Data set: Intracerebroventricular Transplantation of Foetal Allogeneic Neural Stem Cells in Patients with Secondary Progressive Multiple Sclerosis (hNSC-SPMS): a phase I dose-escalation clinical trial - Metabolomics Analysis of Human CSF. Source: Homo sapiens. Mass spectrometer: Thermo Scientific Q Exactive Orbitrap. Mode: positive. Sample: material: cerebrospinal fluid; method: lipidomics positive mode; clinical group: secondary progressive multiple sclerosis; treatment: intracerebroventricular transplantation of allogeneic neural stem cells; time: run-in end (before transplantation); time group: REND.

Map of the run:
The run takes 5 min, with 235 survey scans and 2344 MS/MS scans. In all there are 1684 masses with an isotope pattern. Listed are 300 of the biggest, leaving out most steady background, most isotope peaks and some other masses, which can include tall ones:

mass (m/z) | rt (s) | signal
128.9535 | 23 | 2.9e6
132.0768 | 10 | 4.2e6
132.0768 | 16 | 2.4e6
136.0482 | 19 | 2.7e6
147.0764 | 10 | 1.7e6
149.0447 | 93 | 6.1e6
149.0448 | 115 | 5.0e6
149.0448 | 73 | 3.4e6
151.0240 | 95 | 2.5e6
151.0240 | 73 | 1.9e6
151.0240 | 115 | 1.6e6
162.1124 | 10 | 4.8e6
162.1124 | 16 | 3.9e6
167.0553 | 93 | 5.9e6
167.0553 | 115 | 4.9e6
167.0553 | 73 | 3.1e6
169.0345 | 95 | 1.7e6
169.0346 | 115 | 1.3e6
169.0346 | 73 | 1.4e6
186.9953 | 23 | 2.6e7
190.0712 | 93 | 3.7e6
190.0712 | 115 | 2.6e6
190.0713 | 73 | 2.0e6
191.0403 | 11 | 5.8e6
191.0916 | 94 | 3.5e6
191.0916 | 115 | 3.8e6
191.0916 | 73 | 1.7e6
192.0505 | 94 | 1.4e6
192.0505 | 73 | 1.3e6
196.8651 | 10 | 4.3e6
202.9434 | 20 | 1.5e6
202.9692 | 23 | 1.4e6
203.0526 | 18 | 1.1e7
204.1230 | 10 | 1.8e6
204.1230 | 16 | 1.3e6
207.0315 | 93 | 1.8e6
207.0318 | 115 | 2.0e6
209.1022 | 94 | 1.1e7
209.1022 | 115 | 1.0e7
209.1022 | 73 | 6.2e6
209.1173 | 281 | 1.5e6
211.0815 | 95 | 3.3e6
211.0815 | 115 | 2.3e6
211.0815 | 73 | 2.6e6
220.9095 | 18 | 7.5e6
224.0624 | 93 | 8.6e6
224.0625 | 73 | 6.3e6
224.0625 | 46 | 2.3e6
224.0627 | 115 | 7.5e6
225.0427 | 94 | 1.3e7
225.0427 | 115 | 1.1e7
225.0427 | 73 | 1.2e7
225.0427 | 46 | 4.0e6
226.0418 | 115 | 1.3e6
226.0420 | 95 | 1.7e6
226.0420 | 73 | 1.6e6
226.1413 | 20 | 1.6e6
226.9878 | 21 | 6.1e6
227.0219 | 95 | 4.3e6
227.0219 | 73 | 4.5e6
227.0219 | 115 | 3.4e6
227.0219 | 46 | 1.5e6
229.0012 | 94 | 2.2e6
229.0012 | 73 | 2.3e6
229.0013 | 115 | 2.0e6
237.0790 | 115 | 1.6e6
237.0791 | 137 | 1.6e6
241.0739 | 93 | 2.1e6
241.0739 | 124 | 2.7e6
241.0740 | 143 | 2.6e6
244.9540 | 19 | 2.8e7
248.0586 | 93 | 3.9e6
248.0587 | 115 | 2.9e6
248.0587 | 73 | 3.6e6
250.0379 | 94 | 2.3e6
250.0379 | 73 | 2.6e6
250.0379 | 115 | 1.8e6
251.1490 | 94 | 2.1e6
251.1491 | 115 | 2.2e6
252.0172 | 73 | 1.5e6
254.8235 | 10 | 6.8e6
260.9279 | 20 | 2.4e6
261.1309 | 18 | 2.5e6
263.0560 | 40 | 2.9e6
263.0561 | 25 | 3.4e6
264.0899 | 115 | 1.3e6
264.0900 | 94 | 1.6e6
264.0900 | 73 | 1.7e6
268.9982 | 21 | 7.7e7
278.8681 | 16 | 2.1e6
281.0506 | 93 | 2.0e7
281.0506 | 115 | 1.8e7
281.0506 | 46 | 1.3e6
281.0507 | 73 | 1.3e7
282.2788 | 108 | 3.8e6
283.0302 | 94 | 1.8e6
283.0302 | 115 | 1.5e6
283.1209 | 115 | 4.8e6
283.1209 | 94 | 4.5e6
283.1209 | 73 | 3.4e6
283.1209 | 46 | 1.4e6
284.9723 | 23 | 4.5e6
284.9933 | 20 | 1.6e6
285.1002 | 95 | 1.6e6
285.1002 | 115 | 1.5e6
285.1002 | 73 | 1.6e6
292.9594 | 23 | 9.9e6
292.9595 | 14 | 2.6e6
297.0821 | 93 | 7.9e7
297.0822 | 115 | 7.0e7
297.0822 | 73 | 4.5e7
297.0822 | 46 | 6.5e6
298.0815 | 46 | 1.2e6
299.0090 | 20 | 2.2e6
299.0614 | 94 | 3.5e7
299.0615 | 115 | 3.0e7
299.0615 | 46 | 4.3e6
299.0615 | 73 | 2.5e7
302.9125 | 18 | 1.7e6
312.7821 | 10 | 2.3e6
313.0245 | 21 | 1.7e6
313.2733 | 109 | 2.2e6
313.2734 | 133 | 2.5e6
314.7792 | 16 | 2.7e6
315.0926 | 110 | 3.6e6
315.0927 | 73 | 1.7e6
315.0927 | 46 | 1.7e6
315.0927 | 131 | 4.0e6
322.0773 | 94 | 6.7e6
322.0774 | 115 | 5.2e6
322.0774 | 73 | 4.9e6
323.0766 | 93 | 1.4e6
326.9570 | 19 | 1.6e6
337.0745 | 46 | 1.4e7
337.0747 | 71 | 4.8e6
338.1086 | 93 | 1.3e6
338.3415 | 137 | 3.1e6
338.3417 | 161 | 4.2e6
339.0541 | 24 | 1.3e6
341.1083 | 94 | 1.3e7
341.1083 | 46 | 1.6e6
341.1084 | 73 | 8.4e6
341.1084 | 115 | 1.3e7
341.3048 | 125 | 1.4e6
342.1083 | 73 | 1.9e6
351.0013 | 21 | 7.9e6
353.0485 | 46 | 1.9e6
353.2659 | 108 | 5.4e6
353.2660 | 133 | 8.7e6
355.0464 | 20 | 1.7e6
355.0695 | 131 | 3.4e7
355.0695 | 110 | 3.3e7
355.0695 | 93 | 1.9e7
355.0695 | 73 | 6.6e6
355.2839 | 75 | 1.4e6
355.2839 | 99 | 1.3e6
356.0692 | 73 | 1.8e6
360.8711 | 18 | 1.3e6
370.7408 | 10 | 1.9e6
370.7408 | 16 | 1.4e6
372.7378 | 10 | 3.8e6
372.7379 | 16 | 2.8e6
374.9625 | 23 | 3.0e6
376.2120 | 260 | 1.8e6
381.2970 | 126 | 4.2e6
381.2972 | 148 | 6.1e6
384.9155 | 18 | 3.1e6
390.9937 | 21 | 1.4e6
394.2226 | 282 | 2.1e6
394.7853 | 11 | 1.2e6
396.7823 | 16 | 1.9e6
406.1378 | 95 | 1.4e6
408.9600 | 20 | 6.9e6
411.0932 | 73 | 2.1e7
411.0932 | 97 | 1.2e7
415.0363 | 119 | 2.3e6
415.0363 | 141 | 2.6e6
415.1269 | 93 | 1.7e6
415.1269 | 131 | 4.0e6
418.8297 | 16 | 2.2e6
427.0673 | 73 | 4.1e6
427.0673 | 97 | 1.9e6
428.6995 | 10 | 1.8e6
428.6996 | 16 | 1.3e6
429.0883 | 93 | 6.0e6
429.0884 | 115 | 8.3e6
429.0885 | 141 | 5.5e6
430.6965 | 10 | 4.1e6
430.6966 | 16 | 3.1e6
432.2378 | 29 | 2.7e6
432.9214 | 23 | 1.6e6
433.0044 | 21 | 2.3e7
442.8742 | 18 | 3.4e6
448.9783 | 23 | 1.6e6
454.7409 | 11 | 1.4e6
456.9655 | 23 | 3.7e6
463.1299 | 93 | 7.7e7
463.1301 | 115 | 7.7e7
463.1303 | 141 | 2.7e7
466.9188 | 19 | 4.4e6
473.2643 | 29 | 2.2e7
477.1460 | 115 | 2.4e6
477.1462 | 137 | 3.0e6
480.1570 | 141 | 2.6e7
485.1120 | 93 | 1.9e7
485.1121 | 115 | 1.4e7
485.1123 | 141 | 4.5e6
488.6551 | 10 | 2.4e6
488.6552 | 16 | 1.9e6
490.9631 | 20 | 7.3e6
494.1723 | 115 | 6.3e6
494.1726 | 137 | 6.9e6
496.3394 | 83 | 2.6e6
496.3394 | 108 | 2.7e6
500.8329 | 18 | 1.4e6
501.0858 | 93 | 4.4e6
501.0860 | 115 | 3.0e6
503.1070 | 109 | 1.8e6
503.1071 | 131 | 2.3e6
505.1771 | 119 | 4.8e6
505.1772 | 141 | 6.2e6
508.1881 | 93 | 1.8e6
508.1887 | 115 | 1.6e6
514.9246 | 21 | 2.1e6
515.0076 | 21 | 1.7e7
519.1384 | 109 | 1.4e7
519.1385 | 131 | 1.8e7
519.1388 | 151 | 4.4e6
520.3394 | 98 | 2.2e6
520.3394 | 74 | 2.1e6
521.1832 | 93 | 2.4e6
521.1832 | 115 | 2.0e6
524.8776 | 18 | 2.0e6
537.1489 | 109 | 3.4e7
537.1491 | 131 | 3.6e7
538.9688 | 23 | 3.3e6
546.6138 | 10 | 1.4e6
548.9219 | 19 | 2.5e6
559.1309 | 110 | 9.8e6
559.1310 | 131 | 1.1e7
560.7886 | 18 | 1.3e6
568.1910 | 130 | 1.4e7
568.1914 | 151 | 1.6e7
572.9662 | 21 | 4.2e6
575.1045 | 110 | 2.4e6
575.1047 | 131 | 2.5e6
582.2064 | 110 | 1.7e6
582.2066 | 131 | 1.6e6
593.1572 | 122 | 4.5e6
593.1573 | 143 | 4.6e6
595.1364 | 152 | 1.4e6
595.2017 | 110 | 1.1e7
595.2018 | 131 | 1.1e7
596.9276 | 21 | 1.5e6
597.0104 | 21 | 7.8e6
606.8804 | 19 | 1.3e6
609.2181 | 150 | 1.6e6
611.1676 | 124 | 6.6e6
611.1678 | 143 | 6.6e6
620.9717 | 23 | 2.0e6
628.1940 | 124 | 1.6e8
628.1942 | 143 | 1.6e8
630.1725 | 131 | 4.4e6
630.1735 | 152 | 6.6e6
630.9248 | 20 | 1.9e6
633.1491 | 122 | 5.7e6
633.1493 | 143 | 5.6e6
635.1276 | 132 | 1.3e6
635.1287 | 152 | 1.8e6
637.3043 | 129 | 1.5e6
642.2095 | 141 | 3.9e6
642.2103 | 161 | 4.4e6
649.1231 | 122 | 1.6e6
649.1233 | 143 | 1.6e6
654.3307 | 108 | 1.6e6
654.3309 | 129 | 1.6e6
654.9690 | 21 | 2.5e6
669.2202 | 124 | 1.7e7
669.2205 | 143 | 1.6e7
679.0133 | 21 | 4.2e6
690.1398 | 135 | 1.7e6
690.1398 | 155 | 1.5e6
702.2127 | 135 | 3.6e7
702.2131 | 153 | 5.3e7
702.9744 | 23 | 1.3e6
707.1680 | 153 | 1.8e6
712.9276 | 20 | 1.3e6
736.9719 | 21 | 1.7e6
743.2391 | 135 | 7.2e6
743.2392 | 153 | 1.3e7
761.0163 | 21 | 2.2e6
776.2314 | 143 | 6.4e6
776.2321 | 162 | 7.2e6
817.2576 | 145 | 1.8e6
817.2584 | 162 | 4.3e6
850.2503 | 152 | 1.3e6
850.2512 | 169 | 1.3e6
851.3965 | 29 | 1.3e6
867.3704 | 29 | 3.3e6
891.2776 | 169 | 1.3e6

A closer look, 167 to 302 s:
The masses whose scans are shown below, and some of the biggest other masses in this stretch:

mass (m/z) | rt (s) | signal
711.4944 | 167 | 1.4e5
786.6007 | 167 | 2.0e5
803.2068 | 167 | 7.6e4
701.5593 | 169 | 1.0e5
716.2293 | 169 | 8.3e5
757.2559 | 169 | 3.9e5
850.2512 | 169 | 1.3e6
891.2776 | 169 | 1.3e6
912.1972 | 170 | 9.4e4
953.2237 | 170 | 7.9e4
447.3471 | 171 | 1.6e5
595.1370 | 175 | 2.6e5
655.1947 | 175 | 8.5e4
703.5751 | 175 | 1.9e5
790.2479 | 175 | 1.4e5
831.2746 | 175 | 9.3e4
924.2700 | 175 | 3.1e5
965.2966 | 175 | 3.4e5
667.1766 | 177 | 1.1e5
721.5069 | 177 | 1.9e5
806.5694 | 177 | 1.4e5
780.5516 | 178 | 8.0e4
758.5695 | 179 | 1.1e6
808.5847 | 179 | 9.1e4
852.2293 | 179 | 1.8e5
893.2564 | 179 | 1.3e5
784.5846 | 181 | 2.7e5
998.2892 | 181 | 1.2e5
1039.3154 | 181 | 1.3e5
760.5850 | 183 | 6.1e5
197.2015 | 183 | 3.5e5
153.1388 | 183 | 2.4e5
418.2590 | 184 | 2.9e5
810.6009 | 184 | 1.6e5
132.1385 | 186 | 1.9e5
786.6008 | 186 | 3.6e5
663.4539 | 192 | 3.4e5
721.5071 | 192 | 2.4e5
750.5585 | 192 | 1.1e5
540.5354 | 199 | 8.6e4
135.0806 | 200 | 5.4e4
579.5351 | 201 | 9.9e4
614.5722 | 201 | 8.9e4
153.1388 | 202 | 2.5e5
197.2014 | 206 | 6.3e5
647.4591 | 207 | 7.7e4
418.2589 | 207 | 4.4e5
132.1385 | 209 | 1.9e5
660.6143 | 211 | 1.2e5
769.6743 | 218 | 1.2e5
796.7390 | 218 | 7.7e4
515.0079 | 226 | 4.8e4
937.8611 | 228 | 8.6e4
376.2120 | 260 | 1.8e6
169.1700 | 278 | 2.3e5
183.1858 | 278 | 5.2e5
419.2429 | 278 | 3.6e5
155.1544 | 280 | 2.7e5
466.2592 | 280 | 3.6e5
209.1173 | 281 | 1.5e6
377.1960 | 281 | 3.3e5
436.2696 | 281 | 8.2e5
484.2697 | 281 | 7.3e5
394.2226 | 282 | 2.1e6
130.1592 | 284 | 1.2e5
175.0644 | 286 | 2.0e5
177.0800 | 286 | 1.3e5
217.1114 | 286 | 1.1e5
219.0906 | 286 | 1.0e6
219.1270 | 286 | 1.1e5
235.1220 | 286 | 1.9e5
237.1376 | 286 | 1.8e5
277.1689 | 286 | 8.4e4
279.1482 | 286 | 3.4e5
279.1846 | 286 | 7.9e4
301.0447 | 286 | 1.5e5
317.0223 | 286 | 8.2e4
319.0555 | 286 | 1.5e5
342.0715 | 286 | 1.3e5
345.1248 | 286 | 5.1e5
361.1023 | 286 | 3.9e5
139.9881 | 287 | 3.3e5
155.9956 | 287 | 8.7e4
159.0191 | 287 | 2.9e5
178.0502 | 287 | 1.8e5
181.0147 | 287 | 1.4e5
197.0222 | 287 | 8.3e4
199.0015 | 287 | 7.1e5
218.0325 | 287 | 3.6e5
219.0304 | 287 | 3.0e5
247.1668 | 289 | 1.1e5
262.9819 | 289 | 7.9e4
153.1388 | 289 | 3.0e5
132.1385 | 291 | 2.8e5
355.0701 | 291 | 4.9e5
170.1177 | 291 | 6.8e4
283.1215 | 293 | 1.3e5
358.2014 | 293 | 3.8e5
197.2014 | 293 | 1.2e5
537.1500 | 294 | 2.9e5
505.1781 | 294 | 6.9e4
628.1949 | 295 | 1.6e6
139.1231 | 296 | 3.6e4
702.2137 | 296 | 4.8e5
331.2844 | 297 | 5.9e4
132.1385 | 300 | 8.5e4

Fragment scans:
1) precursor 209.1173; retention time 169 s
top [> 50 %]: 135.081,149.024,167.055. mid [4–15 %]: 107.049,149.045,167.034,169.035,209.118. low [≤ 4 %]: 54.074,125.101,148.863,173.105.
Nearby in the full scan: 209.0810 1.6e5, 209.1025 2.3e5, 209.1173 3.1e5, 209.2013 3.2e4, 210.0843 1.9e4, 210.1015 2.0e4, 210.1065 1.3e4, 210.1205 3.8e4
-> The ion is C12H17O3+. Possibly formed in the source. Much of the strong signal is not assigned to this ion. The spectrum may be mixed.

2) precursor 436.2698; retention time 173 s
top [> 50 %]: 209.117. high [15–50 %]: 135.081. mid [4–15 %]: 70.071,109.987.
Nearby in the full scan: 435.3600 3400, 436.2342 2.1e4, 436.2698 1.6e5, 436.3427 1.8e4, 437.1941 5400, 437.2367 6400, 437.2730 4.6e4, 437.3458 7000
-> Best ion formula, uncertain: C24H38NO6+.
Peak assignments:
- 109.987: C4NO3+
- 135.081: C9H11O+
- 209.117: C12H17O3+

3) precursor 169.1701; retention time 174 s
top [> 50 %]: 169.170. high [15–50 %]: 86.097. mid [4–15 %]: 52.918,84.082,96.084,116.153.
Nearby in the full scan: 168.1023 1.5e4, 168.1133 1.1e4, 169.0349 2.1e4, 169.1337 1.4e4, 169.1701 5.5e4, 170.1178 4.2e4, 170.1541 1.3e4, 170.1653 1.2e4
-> C10H21N2+; most likely C10H20N2 as [M+H]+. No structure assigned. The spectrum may be mixed.
Peak assignments:
- 84.082: C5H10N+ (C5H11N lost)
- 86.097: C5H12N+ (C5H9N lost)
- 169.170: C10H21N2+ (precursor)
Ranked candidates for C10H20N2 [M+H]+:
- 1,1'-Bipiperidine, C1CCN(N2CCCCC2)CC1: 0.14
- N-tert-butyl-1-(2-methylpyrrolidin-1-yl)methanimine, CC1CCCN1C=NC(C)(C)C: 0.05
- 4-Piperidinopiperidine, C1CCN(C2CCNCC2)CC1: 0.04
- other: 0.77

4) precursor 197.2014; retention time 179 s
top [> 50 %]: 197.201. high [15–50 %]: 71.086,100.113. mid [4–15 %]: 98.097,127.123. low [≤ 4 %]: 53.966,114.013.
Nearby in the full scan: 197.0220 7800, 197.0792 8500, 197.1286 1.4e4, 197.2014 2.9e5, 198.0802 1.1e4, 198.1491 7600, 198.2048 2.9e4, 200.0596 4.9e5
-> The ion is C12H25N2+.
Peak assignments:
- 71.086: C5H11+
- 98.097: C6H12N+ (C6H13N lost)
- 100.113: C6H14N+ (C6H11N lost)
- 127.123: C7H15N2+ (C5H10 lost)
- 197.201: C12H25N2+ (precursor)

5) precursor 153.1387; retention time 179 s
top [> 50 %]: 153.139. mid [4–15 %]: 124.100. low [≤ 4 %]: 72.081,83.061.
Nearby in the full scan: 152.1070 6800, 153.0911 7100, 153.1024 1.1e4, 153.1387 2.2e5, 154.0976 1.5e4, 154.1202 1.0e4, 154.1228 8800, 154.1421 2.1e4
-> The ion is C9H17N2+.
Peak assignments:
- 72.081: C4H10N+ (C5H7N lost)
- 83.061: C4H7N2+ (C5H10 lost)
- 153.139: C9H17N2+ (precursor)

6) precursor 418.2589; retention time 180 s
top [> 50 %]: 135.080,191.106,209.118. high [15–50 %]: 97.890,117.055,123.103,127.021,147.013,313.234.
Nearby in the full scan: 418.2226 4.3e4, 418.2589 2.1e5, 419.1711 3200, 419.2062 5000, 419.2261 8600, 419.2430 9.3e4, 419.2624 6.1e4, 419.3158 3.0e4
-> C24H36NO5+; most likely C24H32O5 as [M+NH4]+. No structure assigned.
Peak assignments:
- 117.055: C5H9O3+
- 135.080: C9H11O+
- 191.106: C12H15O2+
- 209.118: C12H17O3+
Ranked candidates for C24H32O5 [M+NH4]+:
- CCCOCC(O)COc1ccc(C(C)(C)c2ccc(OCC3CO3)cc2)cc1: 0.27
- CC(C)OCC(O)COc1ccc(C(C)(C)c2ccc(OCC3CO3)cc2)cc1 (in silico): 0.16
- other: 0.57

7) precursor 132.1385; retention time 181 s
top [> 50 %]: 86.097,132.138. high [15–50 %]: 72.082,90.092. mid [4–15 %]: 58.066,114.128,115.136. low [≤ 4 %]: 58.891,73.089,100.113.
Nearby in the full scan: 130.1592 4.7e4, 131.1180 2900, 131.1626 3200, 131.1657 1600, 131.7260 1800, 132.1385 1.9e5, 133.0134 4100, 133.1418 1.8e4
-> The ion is C7H18NO+.
Peak assignments:
- 58.066: C3H8N+ (C4H10O lost)
- 72.082: C4H10N+ (C3H8O lost)
- 86.097: C5H12N+ (C2H6O lost)
- 90.092: C4H12NO+ (C3H6 lost)
- 100.113: C6H14N+ (CH4O lost)
- 114.128: C7H16N+ (H2O lost)
- 132.138: C7H18NO+ (precursor)

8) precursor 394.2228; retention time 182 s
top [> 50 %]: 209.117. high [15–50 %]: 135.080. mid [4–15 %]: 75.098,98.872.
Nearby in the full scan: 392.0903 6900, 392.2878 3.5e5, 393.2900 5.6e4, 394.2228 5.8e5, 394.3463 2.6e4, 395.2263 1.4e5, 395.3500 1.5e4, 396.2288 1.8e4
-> [M+NH4]+ of C21H28O6: Bisphenol A bis(2,3-dihydroxypropyl) ether, CC(C)(c1ccc(OCC(O)CO)cc1)c1ccc(OCC(O)CO)cc1.
Peak assignments:
- 135.080: C9H11O+
- 209.117: C12H17O3+ (piece *C(C)(C)c1ccc(OCC(O)CO)cc1)
Ranked candidates for C21H28O6 [M+NH4]+:
- Bisphenol A bis(2,3-dihydroxypropyl) ether, CC(C)(c1ccc(OCC(O)CO)cc1)c1ccc(OCC(O)CO)cc1: 0.90
- other: 0.10

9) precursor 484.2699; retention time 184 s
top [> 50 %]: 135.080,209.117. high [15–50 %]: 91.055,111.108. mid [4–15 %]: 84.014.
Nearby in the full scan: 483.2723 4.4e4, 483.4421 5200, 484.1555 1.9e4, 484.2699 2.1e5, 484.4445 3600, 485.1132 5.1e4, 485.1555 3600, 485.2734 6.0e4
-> C28H38NO6+; most likely C28H34O6 as [M+NH4]+. No structure assigned.
Peak assignments:
- 91.055: C7H7+
- 135.080: C9H11O+
- 209.117: C12H17O3+
Ranked candidates for C28H34O6 [M+NH4]+:
- CC(C)(c1ccc(OCC(O)CO)cc1)c1ccc(OCC(O)COCc2ccccc2)cc1 (in silico): 0.22
- other: 0.78

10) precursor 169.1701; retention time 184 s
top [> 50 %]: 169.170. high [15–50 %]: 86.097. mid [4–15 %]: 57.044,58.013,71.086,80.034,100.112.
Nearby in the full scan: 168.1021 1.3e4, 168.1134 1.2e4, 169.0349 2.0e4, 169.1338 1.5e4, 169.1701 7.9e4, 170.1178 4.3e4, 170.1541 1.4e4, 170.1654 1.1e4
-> The ion is C10H21N2+.
Peak assignments:
- 71.086: C5H11+ (C5H10N2 lost)
- 86.097: C5H12N+ (C5H9N lost)
- 100.112: C6H14N+ (C4H7N lost)
- 169.170: C10H21N2+ (precursor)

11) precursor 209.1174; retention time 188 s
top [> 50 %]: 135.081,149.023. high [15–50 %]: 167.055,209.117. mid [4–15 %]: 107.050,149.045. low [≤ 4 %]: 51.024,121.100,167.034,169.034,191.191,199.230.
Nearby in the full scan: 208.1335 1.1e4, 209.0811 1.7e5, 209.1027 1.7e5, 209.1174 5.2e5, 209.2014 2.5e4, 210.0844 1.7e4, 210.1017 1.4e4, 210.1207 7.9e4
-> Comes out with scan 8, whose fragments include this mass, so it may be a piece formed before the scan. Without that clue: The ion is C12H17O3+. Possibly formed in the source.
Peak assignments:
- 107.050: C7H7O+
- 135.081: C9H11O+ (C3H6O2 lost)
- 209.117: C12H17O3+ (precursor)

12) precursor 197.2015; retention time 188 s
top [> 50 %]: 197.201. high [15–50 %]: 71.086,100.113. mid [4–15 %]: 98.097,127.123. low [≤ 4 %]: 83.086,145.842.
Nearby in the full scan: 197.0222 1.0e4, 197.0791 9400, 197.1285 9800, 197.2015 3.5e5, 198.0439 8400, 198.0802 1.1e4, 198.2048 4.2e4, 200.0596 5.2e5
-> The ion is C12H25N2+.
Peak assignments:
- 71.086: C5H11+
- 83.086: C6H11+
- 98.097: C6H12N+ (C6H13N lost)
- 100.113: C6H14N+ (C6H11N lost)
- 127.123: C7H15N2+ (C5H10 lost)
- 197.201: C12H25N2+ (precursor)

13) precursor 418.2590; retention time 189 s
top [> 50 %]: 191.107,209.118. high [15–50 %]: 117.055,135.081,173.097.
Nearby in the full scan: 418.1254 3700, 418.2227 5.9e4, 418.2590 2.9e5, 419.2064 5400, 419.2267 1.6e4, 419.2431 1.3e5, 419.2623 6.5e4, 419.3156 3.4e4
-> The ion is C24H36NO5+.
Peak assignments:
- 117.055: C5H9O3+
- 135.081: C9H11O+
- 173.097: C12H13O+
- 191.107: C12H15O2+
- 209.118: C12H17O3+

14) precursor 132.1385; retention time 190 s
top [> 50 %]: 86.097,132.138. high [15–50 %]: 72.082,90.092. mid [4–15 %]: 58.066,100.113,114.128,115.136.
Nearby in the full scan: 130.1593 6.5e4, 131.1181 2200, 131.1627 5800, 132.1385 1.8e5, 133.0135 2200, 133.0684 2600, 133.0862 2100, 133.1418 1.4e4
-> The ion is C7H18NO+.
Peak assignments:
- 58.066: C3H8N+ (C4H10O lost)
- 72.082: C4H10N+ (C3H8O lost)
- 86.097: C5H12N+ (C2H6O lost)
- 90.092: C4H12NO+ (C3H6 lost)
- 100.113: C6H14N+ (CH4O lost)
- 114.128: C7H16N+ (H2O lost)
- 132.138: C7H18NO+ (precursor)

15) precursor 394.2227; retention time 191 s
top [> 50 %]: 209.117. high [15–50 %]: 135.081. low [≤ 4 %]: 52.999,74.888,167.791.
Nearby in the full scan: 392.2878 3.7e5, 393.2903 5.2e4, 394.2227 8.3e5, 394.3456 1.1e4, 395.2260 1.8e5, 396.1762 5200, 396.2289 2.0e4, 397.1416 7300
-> [M+NH4]+ of C21H28O6: Bisphenol A bis(2,3-dihydroxypropyl) ether, CC(C)(c1ccc(OCC(O)CO)cc1)c1ccc(OCC(O)CO)cc1.
Peak assignments:
- 135.081: C9H11O+
- 209.117: C12H17O3+ (piece *C(C)(C)c1ccc(OCC(O)CO)cc1)
Ranked candidates for C21H28O6 [M+NH4]+:
- Bisphenol A bis(2,3-dihydroxypropyl) ether, CC(C)(c1ccc(OCC(O)CO)cc1)c1ccc(OCC(O)CO)cc1: 0.90
- other: 0.10

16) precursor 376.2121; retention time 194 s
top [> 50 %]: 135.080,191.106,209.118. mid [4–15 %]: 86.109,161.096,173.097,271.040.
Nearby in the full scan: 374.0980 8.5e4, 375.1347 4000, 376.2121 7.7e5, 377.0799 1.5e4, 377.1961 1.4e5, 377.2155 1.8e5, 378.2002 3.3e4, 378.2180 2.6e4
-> Neutral formula C21H26O5 ([M+NH4]+); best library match Bisphenol A (2,3-dihydroxypropyl) glycidyl ether, SMILES c1(OCC(O)CO)ccc(C(C)(C)c2ccc(OCC3CO3)cc2)cc1.
Peak assignments:
- 135.080: C9H11O+
- 161.096: C11H13O+
- 173.097: C12H13O+
- 191.106: C12H15O2+ (piece *C(C)(C)c1ccc(OCC2CO2)cc1)
- 209.118: C12H17O3+ (piece *C(C)(C)c1ccc(OCC(O)CO)cc1)

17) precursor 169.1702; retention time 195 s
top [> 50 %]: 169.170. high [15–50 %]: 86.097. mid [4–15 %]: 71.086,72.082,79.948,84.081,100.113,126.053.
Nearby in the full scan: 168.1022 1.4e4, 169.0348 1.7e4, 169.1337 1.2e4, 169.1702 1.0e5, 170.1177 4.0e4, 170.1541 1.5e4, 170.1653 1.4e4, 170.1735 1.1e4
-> The ion is C10H21N2+.
Peak assignments:
- 71.086: C5H11+ (C5H10N2 lost)
- 72.082: C4H10N+ (C6H11N lost)
- 84.081: C5H10N+ (C5H11N lost)
- 86.097: C5H12N+ (C5H9N lost)
- 100.113: C6H14N+ (C4H7N lost)
- 169.170: C10H21N2+ (precursor)

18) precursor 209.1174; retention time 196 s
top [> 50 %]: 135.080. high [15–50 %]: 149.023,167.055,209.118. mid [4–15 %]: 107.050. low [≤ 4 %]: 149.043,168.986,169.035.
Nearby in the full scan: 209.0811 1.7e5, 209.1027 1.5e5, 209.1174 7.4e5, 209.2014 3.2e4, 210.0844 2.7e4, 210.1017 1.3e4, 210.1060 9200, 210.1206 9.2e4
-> This mass peaks at the same time as that of scan 8, which has this ion among its fragments, so it may be a piece formed before the scan. Without that clue: The ion is C12H17O3+. Possibly formed in the source.
Peak assignments:
- 107.050: C7H7O+
- 135.080: C9H11O+ (C3H6O2 lost)
- 209.118: C12H17O3+ (precursor)

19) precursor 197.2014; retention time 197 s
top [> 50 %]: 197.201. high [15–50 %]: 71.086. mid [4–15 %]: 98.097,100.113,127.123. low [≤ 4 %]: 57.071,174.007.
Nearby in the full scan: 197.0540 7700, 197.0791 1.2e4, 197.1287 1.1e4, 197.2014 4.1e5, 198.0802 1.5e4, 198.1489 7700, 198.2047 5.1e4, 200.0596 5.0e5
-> The ion is C12H25N2+.
Peak assignments:
- 57.071: C4H9+
- 71.086: C5H11+
- 98.097: C6H12N+ (C6H13N lost)
- 100.113: C6H14N+ (C6H11N lost)
- 127.123: C7H15N2+ (C5H10 lost)
- 197.201: C12H25N2+ (precursor)

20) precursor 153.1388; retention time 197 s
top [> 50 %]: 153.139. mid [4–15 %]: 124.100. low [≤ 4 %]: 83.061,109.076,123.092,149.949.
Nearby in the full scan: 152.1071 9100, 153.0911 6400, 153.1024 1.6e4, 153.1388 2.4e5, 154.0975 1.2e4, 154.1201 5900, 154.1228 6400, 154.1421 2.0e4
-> The ion is C9H17N2+.
Peak assignments:
- 83.061: C4H7N2+ (C5H10 lost)
- 109.076: C6H9N2+ (C3H8 lost)
- 123.092: C7H11N2+ (C2H6 lost)
- 153.139: C9H17N2+ (precursor)

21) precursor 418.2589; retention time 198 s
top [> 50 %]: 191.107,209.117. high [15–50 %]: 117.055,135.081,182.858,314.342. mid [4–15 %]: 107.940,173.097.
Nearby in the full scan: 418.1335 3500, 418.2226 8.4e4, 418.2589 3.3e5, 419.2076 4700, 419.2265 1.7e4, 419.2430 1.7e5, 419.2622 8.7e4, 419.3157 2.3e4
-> C24H36NO5+; most likely C24H32O5 as [M+NH4]+. No structure assigned.
Peak assignments:
- 117.055: C5H9O3+
- 135.081: C9H11O+
- 173.097: C12H13O+
- 191.107: C12H15O2+
- 209.117: C12H17O3+
Ranked candidates for C24H32O5 [M+NH4]+:
- CCCOCC(O)COc1ccc(C(C)(C)c2ccc(OCC3CO3)cc2)cc1: 0.27
- CC(C)OCC(O)COc1ccc(C(C)(C)c2ccc(OCC3CO3)cc2)cc1 (in silico): 0.16
- other: 0.57

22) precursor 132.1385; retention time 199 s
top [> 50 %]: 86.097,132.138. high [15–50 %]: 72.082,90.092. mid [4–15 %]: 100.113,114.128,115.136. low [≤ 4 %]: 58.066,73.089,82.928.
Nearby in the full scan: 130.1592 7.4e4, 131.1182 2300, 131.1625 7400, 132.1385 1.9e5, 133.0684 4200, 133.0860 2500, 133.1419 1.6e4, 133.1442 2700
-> The ion is C7H18NO+.
Peak assignments:
- 58.066: C3H8N+ (C4H10O lost)
- 72.082: C4H10N+ (C3H8O lost)
- 86.097: C5H12N+ (C2H6O lost)
- 90.092: C4H12NO+ (C3H6 lost)
- 100.113: C6H14N+ (CH4O lost)
- 114.128: C7H16N+ (H2O lost)
- 132.138: C7H18NO+ (precursor)

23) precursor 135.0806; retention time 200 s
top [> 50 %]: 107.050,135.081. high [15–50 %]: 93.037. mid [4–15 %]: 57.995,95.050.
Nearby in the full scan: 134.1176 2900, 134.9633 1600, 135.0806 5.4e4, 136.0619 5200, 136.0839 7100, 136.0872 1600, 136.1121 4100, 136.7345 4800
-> The ion is C9H11O+.
Peak assignments:
- 95.050: C6H7O+ (C3H4 lost)
- 107.050: C7H7O+ (C2H4 lost)
- 135.081: C9H11O+ (precursor)
Ranked candidates:
- 1-phenoxypropan-2-ol, CC(O)COc1ccccc1 as [M+H-H2O]+: 0.15
- anol, CC=Cc1ccc(O)cc1 as [M+H]+: 0.05
- other: 0.80

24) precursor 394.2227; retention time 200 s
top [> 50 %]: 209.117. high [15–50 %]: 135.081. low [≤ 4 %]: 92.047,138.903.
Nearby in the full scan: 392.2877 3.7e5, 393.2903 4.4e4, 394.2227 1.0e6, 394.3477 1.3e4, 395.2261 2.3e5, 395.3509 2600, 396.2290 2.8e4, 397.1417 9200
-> [M+NH4]+ of C21H28O6: Bisphenol A bis(2,3-dihydroxypropyl) ether, CC(C)(c1ccc(OCC(O)CO)cc1)c1ccc(OCC(O)CO)cc1.
Peak assignments:
- 135.081: C9H11O+
- 209.117: C12H17O3+ (piece *C(C)(C)c1ccc(OCC(O)CO)cc1)
Ranked candidates for C21H28O6 [M+NH4]+:
- Bisphenol A bis(2,3-dihydroxypropyl) ether, CC(C)(c1ccc(OCC(O)CO)cc1)c1ccc(OCC(O)CO)cc1: 0.90
- other: 0.10

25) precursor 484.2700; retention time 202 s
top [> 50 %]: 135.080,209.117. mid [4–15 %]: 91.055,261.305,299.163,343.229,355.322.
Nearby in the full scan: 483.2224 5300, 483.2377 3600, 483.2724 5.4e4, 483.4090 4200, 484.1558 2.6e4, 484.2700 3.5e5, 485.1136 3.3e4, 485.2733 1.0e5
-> C28H38NO6+; most likely C28H34O6 as [M+NH4]+. No structure assigned. Class: Benzene and substituted derivatives.
Peak assignments:
- 91.055: C7H7+
- 135.080: C9H11O+
- 209.117: C12H17O3+
- 343.229: C22H31O3+
Ranked candidates for C28H34O6 [M+NH4]+:
- CC(C)(c1ccc(OCC(O)CO)cc1)c1ccc(OCC(O)COCc2ccccc2)cc1 (in silico): 0.22
- other: 0.78

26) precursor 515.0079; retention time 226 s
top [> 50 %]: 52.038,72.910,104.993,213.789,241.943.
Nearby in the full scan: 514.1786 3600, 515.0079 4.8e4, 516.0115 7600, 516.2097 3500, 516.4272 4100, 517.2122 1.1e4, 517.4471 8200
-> Reads as inorganic or metal-containing ion.

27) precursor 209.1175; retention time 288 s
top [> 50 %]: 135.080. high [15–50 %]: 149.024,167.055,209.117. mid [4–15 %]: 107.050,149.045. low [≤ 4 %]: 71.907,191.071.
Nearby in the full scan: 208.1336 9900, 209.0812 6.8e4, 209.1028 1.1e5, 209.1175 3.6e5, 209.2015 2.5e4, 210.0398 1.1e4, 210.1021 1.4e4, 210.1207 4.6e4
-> This mass peaks at the same time as that of scan 8, whose fragments include this mass, so it may be a piece broken off in the ion source. Going by this scan only: The ion is C12H17O3+.
Peak assignments:
- 107.050: C7H7O+
- 135.080: C9H11O+ (C3H6O2 lost)
- 209.117: C12H17O3+ (precursor)

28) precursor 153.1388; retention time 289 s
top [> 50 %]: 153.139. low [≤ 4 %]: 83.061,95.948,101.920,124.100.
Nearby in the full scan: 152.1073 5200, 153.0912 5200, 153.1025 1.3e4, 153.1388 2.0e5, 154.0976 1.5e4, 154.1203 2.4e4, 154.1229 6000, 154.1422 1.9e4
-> The ion is C9H17N2+.
Peak assignments:
- 83.061: C4H7N2+ (C5H10 lost)
- 153.139: C9H17N2+ (precursor)

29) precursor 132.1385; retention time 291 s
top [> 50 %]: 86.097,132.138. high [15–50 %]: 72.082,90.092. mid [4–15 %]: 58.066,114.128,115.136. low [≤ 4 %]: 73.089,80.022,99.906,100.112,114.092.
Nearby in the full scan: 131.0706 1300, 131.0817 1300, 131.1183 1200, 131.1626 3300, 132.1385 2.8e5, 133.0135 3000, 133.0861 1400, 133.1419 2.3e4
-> The ion is C7H18NO+.
Peak assignments:
- 58.066: C3H8N+ (C4H10O lost)
- 72.082: C4H10N+ (C3H8O lost)
- 86.097: C5H12N+ (C2H6O lost)
- 90.092: C4H12NO+ (C3H6 lost)
- 100.112: C6H14N+ (CH4O lost)
- 114.128: C7H16N+ (H2O lost)
- 132.138: C7H18NO+ (precursor)

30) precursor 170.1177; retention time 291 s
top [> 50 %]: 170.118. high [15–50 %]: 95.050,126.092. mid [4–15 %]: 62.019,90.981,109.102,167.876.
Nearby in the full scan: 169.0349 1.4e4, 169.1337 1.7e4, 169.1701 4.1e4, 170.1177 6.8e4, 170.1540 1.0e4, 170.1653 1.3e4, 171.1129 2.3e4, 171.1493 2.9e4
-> The ion is C9H16NO2+.
Peak assignments:
- 95.050: C6H7O+ (C3H9NO lost)
- 109.102: C8H13+ (CH3NO2 lost)
- 126.092: C7H12NO+ (C2H4O lost)
- 170.118: C9H16NO2+ (precursor)

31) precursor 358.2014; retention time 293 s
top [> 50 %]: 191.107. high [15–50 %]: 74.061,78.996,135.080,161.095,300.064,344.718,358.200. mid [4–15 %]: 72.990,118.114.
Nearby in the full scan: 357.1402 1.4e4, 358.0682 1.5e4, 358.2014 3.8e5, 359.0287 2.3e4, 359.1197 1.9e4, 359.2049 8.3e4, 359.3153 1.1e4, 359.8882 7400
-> The ion is C21H28NO4+.
Peak assignments:
- 135.080: C9H11O+
- 191.107: C12H15O2+
- 358.200: C21H28NO4+ (precursor)

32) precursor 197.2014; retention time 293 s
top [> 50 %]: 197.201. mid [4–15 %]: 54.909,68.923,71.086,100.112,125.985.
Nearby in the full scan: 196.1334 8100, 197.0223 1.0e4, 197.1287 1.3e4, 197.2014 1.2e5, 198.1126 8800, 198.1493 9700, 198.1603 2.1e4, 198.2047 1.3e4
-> The ion is C12H25N2+.
Peak assignments:
- 71.086: C5H11+
- 100.112: C6H14N+ (C6H11N lost)
- 197.201: C12H25N2+ (precursor)

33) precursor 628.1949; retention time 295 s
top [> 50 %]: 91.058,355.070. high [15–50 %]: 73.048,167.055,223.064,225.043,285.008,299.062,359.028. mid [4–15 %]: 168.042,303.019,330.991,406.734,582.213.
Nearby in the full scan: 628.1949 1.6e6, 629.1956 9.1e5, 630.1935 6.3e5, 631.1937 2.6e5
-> Reads as siloxane background ion.

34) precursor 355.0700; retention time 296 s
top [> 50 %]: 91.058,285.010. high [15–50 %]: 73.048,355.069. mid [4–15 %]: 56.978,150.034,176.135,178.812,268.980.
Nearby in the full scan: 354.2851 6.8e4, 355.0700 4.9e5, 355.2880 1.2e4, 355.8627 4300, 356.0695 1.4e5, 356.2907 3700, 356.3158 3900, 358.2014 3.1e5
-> Reads as siloxane background ion.

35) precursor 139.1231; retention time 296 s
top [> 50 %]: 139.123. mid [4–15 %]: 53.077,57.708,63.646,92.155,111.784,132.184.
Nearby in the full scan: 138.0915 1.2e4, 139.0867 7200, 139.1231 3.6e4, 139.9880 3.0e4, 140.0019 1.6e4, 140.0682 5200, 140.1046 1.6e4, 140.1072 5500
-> The ion is C8H15N2+. This scan alone may not settle the call.

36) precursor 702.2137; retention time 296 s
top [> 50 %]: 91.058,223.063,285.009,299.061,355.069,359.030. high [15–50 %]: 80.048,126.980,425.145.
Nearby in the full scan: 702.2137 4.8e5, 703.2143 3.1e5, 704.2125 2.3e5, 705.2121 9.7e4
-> Reads as siloxane background ion.

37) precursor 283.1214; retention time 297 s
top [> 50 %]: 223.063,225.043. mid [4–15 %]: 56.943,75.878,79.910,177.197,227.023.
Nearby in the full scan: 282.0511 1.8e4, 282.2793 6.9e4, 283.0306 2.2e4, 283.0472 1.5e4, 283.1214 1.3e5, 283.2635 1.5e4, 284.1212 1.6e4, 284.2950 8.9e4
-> Reads as siloxane background ion.

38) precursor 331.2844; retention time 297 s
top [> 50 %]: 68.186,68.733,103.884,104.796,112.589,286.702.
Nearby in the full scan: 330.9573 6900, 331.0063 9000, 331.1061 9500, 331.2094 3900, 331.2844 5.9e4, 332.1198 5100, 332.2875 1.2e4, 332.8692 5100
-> Best ion formula, uncertain: C19H39O4+. This scan alone may not settle the call. Much of the strong signal is not assigned to this ion.

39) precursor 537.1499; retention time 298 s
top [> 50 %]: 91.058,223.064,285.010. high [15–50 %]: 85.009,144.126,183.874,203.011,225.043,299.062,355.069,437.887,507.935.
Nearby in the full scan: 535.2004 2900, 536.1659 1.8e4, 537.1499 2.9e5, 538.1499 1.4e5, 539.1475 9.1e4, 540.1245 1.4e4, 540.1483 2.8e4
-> Reads as siloxane background ion.

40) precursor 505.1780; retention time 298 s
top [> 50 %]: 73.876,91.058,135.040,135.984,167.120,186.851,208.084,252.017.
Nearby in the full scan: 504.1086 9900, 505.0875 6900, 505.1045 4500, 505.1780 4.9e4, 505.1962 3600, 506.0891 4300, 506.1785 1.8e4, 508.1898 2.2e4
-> Reads as siloxane background ion. This scan alone may not settle the call.

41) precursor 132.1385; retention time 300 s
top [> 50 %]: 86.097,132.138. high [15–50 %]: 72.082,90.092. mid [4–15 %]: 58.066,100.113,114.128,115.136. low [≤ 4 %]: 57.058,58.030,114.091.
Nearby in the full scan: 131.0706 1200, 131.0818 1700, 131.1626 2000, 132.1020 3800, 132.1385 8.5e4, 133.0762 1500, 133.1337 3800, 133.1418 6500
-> The ion is C7H18NO+.
Peak assignments:
- 58.066: C3H8N+ (C4H10O lost)
- 72.082: C4H10N+ (C3H8O lost)
- 86.097: C5H12N+ (C2H6O lost)
- 90.092: C4H12NO+ (C3H6 lost)
- 100.113: C6H14N+ (CH4O lost)
- 114.128: C7H16N+ (H2O lost)
- 132.138: C7H18NO+ (precursor)

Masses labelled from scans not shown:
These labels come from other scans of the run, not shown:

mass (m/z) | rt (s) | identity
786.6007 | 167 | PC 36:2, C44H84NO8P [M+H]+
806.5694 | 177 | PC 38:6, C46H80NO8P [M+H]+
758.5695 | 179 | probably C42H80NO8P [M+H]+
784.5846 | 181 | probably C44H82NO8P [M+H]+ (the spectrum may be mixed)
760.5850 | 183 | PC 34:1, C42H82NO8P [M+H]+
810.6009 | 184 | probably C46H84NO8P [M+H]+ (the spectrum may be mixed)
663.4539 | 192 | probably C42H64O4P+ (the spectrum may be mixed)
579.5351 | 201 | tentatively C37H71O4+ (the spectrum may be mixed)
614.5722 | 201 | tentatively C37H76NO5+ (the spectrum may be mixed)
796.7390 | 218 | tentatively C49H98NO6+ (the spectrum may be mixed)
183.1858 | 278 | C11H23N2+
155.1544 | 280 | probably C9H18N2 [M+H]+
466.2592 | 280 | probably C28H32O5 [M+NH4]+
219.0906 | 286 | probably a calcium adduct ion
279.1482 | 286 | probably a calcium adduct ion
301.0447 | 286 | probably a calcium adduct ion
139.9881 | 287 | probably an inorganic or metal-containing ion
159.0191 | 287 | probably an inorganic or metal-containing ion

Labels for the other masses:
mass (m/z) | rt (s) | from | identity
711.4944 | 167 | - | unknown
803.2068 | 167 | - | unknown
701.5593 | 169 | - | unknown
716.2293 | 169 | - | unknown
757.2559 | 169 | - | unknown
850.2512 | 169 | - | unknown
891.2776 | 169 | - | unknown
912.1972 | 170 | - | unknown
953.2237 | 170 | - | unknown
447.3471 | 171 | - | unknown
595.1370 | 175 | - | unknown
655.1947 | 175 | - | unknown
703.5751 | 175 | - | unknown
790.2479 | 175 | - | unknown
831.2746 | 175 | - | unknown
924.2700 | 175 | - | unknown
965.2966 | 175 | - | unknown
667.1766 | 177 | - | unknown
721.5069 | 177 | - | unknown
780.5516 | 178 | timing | probably [M+Na]+ of the molecule that gives 758.5695 (C42H80NO8P)
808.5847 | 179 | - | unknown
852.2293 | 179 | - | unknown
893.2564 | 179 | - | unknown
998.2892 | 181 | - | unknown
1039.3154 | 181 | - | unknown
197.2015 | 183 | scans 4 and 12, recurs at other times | C12H25N2+ (perhaps background, or a peak's tail)
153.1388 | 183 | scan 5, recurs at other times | C9H17N2+ (perhaps background, or a peak's tail)
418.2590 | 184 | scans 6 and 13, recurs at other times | probably C24H32O5 [M+NH4]+ (perhaps background, or a peak's tail)
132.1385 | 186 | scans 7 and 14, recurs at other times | C7H18NO+ (perhaps background, or a peak's tail)
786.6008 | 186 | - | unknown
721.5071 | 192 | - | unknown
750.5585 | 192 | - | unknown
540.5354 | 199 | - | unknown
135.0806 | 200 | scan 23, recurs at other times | C9H11O+ (perhaps background, or a peak's tail)
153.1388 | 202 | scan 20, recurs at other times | C9H17N2+ (perhaps background, or a peak's tail)
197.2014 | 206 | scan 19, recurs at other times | C12H25N2+ (perhaps background, or a peak's tail)
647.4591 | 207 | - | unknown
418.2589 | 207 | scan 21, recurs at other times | probably C24H32O5 [M+NH4]+ (perhaps background, or a peak's tail)
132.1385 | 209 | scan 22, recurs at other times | C7H18NO+ (perhaps background, or a peak's tail)
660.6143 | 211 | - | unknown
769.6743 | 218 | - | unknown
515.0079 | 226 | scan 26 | probably an inorganic or metal-containing ion
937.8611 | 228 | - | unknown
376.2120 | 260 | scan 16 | putatively Bisphenol A (2,3-dihydroxypropyl) glycidyl ether, C21H26O5 [M+NH4]+, usually a lab contaminant
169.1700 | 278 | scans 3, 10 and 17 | probably C10H20N2 [M+H]+ (the spectrum may be mixed)
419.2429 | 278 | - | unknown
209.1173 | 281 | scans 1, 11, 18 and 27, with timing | C12H17O3+, probably an in-source fragment of the molecule that gives 394.2226 (Bisphenol A bis(2,3-dihydroxypropyl) ether), usually a lab contaminant
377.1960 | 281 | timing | probably [M+H]+ of the molecule that gives 394.2226 (Bisphenol A bis(2,3-dihydroxypropyl) ether), usually a lab contaminant
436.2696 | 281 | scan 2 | tentatively C24H38NO6+
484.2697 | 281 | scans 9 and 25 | probably C28H34O6 [M+NH4]+
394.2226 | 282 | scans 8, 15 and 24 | Bisphenol A bis(2,3-dihydroxypropyl) ether, C21H28O6 [M+NH4]+, usually a lab contaminant
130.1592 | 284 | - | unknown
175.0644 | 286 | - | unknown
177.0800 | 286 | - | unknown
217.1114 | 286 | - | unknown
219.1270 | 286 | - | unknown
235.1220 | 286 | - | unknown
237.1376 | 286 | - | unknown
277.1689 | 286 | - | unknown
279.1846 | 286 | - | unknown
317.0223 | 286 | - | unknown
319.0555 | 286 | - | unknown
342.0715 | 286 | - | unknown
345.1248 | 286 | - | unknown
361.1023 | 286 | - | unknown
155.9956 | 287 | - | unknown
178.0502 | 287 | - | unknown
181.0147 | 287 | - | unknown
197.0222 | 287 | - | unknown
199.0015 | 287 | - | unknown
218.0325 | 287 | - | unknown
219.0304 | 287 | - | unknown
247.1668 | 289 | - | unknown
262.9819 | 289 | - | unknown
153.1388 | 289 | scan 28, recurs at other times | C9H17N2+ (perhaps background, or a peak's tail)
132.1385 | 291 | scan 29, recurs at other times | C7H18NO+ (perhaps background, or a peak's tail)
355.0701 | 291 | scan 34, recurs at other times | probably a siloxane background ion (perhaps background, or a peak's tail)
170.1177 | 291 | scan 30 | C9H16NO2+
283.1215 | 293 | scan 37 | probably a siloxane background ion
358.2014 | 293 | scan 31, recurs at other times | C21H28NO4+ (perhaps background, or a peak's tail)
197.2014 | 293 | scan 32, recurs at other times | C12H25N2+ (perhaps background, or a peak's tail)
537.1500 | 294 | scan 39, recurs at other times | probably a siloxane background ion (perhaps background, or a peak's tail)
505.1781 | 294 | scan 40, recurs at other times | probably a siloxane background ion (perhaps background, or a peak's tail)
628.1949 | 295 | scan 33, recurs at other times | probably a siloxane background ion (perhaps background, or a peak's tail)
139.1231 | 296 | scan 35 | probably C8H15N2+
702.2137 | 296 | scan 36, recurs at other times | probably a siloxane background ion (perhaps background, or a peak's tail)
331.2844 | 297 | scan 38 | tentatively C19H39O4+ (the spectrum may be mixed)
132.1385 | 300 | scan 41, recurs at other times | C7H18NO+ (perhaps background, or a peak's tail)

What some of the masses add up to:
- At 179 s, 2 masses probably come from one molecule, C42H80NO8P: 758.5695 [M+H]+ and 780.5516 [M+Na]+.
- At 282 s, 3 masses probably come from one molecule, Bisphenol A bis(2,3-dihydroxypropyl) ether (C21H28O6), usually a lab contaminant: 394.2226 [M+NH4]+, 377.1960 [M+H]+ and 209.1173 fragment.